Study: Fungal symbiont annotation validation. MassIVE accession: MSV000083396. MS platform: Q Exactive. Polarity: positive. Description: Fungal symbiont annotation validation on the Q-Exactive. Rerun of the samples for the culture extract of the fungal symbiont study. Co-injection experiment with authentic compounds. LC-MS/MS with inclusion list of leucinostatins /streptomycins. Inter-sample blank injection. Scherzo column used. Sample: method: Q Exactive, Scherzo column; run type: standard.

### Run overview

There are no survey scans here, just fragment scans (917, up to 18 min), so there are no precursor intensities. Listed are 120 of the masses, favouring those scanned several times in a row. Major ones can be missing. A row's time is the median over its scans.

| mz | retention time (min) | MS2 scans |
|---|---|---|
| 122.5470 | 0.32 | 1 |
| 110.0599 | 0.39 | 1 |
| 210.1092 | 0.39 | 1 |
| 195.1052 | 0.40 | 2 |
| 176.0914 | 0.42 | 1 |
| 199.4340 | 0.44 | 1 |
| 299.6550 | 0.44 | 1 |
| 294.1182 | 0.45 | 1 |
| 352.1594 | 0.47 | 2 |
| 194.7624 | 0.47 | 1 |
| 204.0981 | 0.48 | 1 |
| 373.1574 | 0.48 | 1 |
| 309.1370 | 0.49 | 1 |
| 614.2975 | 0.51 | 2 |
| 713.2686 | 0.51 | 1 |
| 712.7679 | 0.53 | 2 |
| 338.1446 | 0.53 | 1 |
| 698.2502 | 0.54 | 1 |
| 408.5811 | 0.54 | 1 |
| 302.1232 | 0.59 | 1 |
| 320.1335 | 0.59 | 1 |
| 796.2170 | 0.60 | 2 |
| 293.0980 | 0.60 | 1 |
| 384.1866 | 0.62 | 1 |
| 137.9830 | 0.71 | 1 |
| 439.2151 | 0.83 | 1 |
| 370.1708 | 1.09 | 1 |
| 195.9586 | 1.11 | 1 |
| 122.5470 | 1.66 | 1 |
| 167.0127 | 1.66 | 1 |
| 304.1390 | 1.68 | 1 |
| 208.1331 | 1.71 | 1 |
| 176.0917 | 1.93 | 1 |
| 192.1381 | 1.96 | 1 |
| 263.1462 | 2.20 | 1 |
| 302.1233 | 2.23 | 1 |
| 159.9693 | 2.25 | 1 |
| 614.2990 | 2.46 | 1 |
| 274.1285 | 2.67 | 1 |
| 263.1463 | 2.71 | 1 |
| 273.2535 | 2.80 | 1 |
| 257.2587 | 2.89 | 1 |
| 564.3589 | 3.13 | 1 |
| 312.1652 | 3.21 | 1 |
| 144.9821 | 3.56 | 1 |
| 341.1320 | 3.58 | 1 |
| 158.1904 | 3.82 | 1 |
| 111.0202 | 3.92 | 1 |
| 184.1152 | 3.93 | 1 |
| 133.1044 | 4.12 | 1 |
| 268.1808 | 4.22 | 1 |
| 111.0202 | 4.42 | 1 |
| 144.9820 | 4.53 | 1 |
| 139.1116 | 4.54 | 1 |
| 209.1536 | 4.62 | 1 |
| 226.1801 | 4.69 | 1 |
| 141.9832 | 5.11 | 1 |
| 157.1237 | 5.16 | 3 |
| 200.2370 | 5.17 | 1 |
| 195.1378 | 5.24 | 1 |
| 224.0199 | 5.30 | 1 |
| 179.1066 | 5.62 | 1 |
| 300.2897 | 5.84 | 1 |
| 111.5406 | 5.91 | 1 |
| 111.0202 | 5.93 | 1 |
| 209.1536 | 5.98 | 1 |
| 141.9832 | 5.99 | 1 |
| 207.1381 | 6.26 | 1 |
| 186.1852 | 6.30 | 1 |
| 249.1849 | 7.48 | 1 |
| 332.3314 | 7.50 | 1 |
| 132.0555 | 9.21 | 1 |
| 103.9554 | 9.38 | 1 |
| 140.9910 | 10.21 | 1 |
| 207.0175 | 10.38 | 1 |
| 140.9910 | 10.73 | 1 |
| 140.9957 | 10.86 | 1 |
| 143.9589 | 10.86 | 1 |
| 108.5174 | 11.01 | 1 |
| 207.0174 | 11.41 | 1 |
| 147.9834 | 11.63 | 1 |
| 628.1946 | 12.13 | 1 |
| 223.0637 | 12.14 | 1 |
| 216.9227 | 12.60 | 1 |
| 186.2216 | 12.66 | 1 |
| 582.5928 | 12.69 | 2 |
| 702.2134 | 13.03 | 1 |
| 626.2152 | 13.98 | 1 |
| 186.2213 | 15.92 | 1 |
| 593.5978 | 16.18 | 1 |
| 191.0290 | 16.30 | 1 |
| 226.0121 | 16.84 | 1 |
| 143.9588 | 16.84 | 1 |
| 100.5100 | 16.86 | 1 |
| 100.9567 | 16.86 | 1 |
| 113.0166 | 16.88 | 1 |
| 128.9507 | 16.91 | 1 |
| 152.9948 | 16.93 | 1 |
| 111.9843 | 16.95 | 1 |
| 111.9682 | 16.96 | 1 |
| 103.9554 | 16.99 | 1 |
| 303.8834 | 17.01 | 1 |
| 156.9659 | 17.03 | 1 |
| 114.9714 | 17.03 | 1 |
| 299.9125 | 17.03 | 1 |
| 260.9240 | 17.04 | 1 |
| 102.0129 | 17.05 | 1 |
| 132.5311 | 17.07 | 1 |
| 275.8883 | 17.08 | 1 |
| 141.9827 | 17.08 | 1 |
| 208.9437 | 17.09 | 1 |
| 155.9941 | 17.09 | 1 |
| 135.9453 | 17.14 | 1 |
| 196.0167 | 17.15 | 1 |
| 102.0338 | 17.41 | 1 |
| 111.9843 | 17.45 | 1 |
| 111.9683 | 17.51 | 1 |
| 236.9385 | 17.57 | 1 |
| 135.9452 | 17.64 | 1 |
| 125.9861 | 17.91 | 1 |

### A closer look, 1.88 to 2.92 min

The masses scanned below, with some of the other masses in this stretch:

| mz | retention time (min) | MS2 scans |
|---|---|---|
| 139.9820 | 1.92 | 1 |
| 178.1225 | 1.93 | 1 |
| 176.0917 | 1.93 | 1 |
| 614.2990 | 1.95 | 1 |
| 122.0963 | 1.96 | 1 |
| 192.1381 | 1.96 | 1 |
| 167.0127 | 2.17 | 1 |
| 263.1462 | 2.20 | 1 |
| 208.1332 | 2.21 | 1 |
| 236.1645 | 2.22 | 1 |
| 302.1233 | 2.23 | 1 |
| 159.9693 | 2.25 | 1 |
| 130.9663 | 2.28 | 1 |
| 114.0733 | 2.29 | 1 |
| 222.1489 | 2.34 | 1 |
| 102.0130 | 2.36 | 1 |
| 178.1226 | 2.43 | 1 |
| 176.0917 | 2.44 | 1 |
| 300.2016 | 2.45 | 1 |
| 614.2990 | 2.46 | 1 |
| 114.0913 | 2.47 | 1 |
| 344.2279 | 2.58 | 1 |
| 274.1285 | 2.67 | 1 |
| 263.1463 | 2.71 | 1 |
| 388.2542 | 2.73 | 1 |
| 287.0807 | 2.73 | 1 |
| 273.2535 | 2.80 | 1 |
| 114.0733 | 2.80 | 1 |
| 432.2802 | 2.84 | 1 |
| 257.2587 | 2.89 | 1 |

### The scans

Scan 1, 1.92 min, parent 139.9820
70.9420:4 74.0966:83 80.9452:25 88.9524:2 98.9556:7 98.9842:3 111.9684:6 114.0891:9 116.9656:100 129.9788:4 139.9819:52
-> Reads as inorganic or metal-containing ion. Confidence 0.80.

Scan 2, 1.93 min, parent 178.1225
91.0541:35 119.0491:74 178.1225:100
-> The ion is C11H16NO+. Confidence 1.00.
Peak formulas, by exact mass: 178.1225: C11H16NO+ (precursor); 119.0491: C8H7O+ (loss of C3H9N); 91.0541: C7H7+ (loss of C4H9NO)
Candidates for C11H16NO [M]+, with the chance of each: trimethyl(phenacyl)azanium, C[N+](C)(C)CC(=O)c1ccccc1 15%; (2-formylphenyl)methyl-trimethylazanium, C[N+](C)(C)Cc1ccccc1C=O 5%; none of these 80%

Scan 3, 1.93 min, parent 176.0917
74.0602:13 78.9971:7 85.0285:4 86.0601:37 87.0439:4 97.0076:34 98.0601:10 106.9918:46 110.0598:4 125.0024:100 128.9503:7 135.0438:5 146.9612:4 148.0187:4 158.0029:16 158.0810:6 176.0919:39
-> The ion is C7H14NO4+. Some main peaks are unassigned, so the spectrum may be mixed.

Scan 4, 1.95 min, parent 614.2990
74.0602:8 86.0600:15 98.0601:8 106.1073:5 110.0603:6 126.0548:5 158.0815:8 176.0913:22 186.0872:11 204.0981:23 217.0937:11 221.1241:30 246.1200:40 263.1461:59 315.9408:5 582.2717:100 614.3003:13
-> Mass differences fit CH4O to 582.2717.

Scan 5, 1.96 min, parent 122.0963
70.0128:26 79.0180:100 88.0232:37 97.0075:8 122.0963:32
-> Best ion formula, uncertain: C8H12N+. This spectrum alone may not be enough to confirm it. Some main peaks are unassigned, so the spectrum may be mixed.

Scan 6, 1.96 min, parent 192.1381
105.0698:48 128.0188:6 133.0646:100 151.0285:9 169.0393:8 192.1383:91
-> The ion is C12H18NO+. Confidence 1.00.
Peak formulas, by exact mass: 192.1383: C12H18NO+ (precursor); 133.0646: C9H9O+ (loss of C3H9N); 105.0698: C8H9+ (loss of C4H9NO)
Candidates for C12H18NO [M]+, with the chance of each: trimethyl-[2-(4-methylphenyl)-2-oxoethyl]azanium, Cc1ccc(C(=O)C[N+](C)(C)C)cc1 39%; none of these 61%

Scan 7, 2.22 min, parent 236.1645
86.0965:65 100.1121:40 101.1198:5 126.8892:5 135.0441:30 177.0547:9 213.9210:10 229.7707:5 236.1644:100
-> [M]+ of C14H22NO2; best candidate, uncertain: (4-carboxyphenyl)methyl-triethylazanium, CC[N+](CC)(CC)Cc1ccc(C(=O)O)cc1. Confidence 0.51.
Peak formulas, by exact mass: 236.1644: C14H22NO2+ (precursor); 135.0441: C8H7O2+ (loss of C6H15N); 100.1121: C6H14N+ (loss of C8H8O2); 86.0965: C5H12N+ (loss of C9H10O2)
Candidates for C14H22NO2 [M]+, with the chance of each: (4-carboxyphenyl)methyl-triethylazanium, CC[N+](CC)(CC)Cc1ccc(C(=O)O)cc1 51%; none of these 49%

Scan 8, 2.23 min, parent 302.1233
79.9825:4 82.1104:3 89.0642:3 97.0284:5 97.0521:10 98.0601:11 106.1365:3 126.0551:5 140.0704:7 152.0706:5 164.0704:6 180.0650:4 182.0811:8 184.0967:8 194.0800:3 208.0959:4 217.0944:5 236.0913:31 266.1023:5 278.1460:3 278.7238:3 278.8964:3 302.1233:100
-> Best ion formula, uncertain: C13H20NO7+. Confidence 0.61.
Peak formulas, by exact mass: 302.1233: C13H20NO7+ (precursor); 266.1023: C13H16NO5+ (loss of 2 H2O); 236.0913: C12H14NO4+; 208.0959: C11H14NO3+ (loss of C2H6O4); 184.0967: C9H14NO3+ (loss of C4H6O4); 182.0811: C9H12NO3+ (loss of C4H8O4); 180.0650: C9H10NO3+ (loss of C4H10O4); 164.0704: C9H10NO2+ (loss of C4H10O5); 152.0706: C8H10NO2+ (loss of C5H10O5); 140.0704: C7H10NO2+ (loss of C6H10O5); 126.0551: C6H8NO2+ (loss of C7H12O5); 98.0601: C5H8NO+; 97.0284: C5H5O2+

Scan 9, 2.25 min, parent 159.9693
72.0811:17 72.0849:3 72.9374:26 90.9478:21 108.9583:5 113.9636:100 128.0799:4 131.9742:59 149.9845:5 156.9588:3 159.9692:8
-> Reads as inorganic or metal-containing ion. Confidence 0.80.

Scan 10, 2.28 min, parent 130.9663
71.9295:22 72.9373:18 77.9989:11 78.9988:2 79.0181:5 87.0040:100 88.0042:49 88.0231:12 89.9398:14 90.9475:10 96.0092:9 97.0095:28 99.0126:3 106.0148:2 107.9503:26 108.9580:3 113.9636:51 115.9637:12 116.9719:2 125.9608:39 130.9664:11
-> Likely iron adduct ion: FeC2H5NO2+. Confidence 0.97.

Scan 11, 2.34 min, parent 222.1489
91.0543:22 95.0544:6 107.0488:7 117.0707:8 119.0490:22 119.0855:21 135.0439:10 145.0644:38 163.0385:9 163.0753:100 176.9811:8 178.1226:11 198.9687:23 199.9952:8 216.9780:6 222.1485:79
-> The ion is C13H20NO2+. Confidence 1.00.
Peak formulas, by exact mass: 222.1485: C13H20NO2+ (precursor); 178.1226: C11H16NO+ (loss of C2H4O); 163.0753: C10H11O2+ (loss of C3H9N); 145.0644: C10H9O+; 135.0439: C8H7O2+ (loss of C5H13N); 119.0855: C9H11+ (loss of C4H9NO2); 119.0490: C8H7O+ (loss of C5H13NO); 117.0707: C9H9+ (loss of C4H11NO2); 107.0488: C7H7O+ (loss of C6H13NO); 91.0543: C7H7+ (loss of C6H13NO2)

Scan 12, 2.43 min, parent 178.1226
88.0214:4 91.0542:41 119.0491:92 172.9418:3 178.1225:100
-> The ion is C11H16NO+. Confidence 1.00.
Peak formulas, by exact mass: 178.1225: C11H16NO+ (precursor); 119.0491: C8H7O+ (loss of C3H9N); 91.0542: C7H7+ (loss of C4H9NO)
Candidates for C11H16NO [M]+, with the chance of each: [(E)-2-(4-hydroxyphenyl)ethenyl]-trimethylazanium, C[N+](C)(C)C=Cc1ccc(O)cc1 12%; trimethyl(phenacyl)azanium, C[N+](C)(C)CC(=O)c1ccccc1 10%; trimethyl-(4-methylbenzoyl)azanium, Cc1ccc(C(=O)[N+](C)(C)C)cc1 6%; (2-formylphenyl)methyl-trimethylazanium, C[N+](C)(C)Cc1ccccc1C=O 5%; none of these 67%

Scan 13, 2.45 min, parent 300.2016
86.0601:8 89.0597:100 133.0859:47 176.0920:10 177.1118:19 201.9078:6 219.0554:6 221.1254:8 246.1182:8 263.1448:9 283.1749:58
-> C12H26O7, seen as [M+NH4]+; assigned to Hexaethylene glycol, OCCOCCOCCOCCOCCOCCO. Confidence 0.92. Class: Organooxygen compounds.
Peak formulas, by exact mass: 283.1749: C12H27O7+ (loss of NH3); 133.0859: C6H13O3+; 89.0597: C4H9O2+
Candidates for C12H26O7 [M+NH4]+, with the chance of each: Hexaethylene glycol, OCCOCCOCCOCCOCCOCCO 92%; none of these 8%

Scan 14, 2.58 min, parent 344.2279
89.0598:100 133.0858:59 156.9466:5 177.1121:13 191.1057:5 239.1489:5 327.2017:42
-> C14H30O8, seen as [M+NH4]+; assigned to heptaethylene glycol, OCCOCCOCCOCCOCCOCCOCCO. Confidence 0.95. Class: Organooxygen compounds.
Peak formulas, by exact mass: 327.2017: C14H31O8+ (loss of NH3); 239.1489: C10H23O6+ (loss of C4H11NO2); 177.1121: C8H17O4+; 133.0858: C6H13O3+; 89.0598: C4H9O2+
Candidates for C14H30O8 [M+NH4]+, with the chance of each: heptaethylene glycol, OCCOCCOCCOCCOCCOCCOCCO 95%; none of these 5%

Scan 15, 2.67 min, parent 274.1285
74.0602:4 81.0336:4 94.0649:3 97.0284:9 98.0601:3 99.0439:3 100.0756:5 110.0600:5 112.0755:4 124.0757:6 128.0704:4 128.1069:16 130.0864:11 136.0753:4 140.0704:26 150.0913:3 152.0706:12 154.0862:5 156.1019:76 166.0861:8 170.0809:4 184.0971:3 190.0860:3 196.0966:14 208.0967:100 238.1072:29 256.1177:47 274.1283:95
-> The ion is C12H20NO6+. Confidence 0.97.
Peak formulas, by exact mass: 274.1283: C12H20NO6+ (precursor); 256.1177: C12H18NO5+ (loss of H2O); 238.1072: C12H16NO4+ (loss of 2 H2O); 208.0967: C11H14NO3+; 196.0966: C10H14NO3+ (loss of C2H6O3); 166.0861: C9H12NO2+ (loss of C3H8O4); 156.1019: C8H14NO2+ (loss of C4H6O4); 154.0862: C8H12NO2+ (loss of C4H8O4); 152.0706: C8H10NO2+ (loss of C4H10O4); 140.0704: C7H10NO2+ (loss of C5H10O4); 136.0753: C8H10NO+ (loss of C4H10O5); 130.0864: C6H12NO2+ (loss of C6H8O4); 128.1069: C7H14NO+ (loss of C5H6O5); 124.0757: C7H10NO+ (loss of C5H10O5); 112.0755: C6H10NO+ (loss of C6H10O5); 110.0600: C6H8NO+ (loss of C6H12O5); 100.0756: C5H10NO+ (loss of C7H10O5); 97.0284: C5H5O2+ (loss of C7H15NO4); 81.0336: C5H5O+ (loss of C7H15NO5)

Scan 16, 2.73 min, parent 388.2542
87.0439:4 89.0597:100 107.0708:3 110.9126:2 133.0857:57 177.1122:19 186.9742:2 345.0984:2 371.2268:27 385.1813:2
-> C16H34O9, seen as [M+NH4]+; assigned to Octaethylene glycol, OCCOCCOCCOCCOCCOCCOCCOCCO. Confidence 0.91. Class: Organooxygen compounds.
Peak formulas, by exact mass: 371.2268: C16H35O9+ (loss of NH3); 177.1122: C8H17O4+; 133.0857: C6H13O3+; 89.0597: C4H9O2+; 87.0439: C4H7O2+
Candidates for C16H34O9 [M+NH4]+, with the chance of each: Octaethylene glycol, OCCOCCOCCOCCOCCOCCOCCOCCO 91%; none of these 9%

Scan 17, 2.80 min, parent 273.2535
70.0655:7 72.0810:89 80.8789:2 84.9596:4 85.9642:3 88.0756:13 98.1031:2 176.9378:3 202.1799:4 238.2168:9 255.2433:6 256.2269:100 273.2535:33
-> The ion is C15H33N2O2+. Confidence 1.00.
Peak formulas, by exact mass: 273.2535: C15H33N2O2+ (precursor); 256.2269: C15H30NO2+ (loss of NH3); 255.2433: C15H31N2O+ (loss of H2O); 238.2168: C15H28NO+ (loss of H2O + NH3); 88.0756: C4H10NO+ (loss of C11H23NO); 72.0810: C4H10N+; 70.0655: C4H8N+

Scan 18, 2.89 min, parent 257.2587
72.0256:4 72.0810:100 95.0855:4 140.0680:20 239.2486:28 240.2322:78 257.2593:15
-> C15H33N2O+; most likely C15H32N2O as [M+H]+. No structure assigned. Confidence 0.98.
Peak formulas, by exact mass: 257.2593: C15H33N2O+ (precursor); 240.2322: C15H30NO+ (loss of NH3); 239.2486: C15H31N2+ (loss of H2O); 95.0855: C7H11+; 72.0810: C4H10N+ (loss of C11H23NO)

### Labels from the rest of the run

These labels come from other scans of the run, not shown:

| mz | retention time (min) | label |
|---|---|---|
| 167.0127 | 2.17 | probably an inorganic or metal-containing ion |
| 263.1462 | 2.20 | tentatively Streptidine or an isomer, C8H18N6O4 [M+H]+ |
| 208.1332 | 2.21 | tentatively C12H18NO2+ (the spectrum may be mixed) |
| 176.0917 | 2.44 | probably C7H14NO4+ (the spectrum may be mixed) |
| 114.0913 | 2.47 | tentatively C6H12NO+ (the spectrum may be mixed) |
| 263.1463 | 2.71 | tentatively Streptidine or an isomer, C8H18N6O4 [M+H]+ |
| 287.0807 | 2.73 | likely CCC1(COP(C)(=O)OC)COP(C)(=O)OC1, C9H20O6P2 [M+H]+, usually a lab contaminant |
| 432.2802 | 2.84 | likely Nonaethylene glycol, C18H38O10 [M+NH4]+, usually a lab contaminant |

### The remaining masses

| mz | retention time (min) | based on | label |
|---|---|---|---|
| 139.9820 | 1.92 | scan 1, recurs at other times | probably an inorganic or metal-containing ion (perhaps background, or a peak's tail) |
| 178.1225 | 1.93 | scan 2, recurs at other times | C11H16NO+ (perhaps background, or a peak's tail) |
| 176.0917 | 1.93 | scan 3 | probably C7H14NO4+ (the spectrum may be mixed) |
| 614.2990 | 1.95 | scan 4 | unassigned |
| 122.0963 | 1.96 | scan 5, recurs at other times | tentatively C8H12N+ (the spectrum may be mixed) (perhaps background, or a peak's tail) |
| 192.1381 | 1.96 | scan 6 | C12H18NO+ |
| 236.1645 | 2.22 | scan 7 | tentatively (4-carboxyphenyl)methyl-triethylazanium, C14H22NO2 [M]+, usually a lab contaminant |
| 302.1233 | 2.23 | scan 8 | tentatively C13H20NO7+ |
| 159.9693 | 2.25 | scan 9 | probably an inorganic or metal-containing ion |
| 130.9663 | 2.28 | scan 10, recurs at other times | probably an iron adduct ion (perhaps background, or a peak's tail) |
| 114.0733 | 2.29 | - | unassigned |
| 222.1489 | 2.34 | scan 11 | C13H20NO2+ |
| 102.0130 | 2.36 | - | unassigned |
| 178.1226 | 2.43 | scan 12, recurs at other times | C11H16NO+ (perhaps background, or a peak's tail) |
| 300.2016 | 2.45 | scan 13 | Hexaethylene glycol, C12H26O7 [M+NH4]+, usually a lab contaminant |
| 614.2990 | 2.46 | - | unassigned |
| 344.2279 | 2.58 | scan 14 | heptaethylene glycol, C14H30O8 [M+NH4]+, usually a lab contaminant |
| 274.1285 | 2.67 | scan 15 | C12H20NO6+ |
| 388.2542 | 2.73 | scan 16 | Octaethylene glycol, C16H34O9 [M+NH4]+, usually a lab contaminant |
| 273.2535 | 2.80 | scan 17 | C15H33N2O2+ |
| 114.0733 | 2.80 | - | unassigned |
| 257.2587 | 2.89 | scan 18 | probably C15H32N2O [M+H]+ |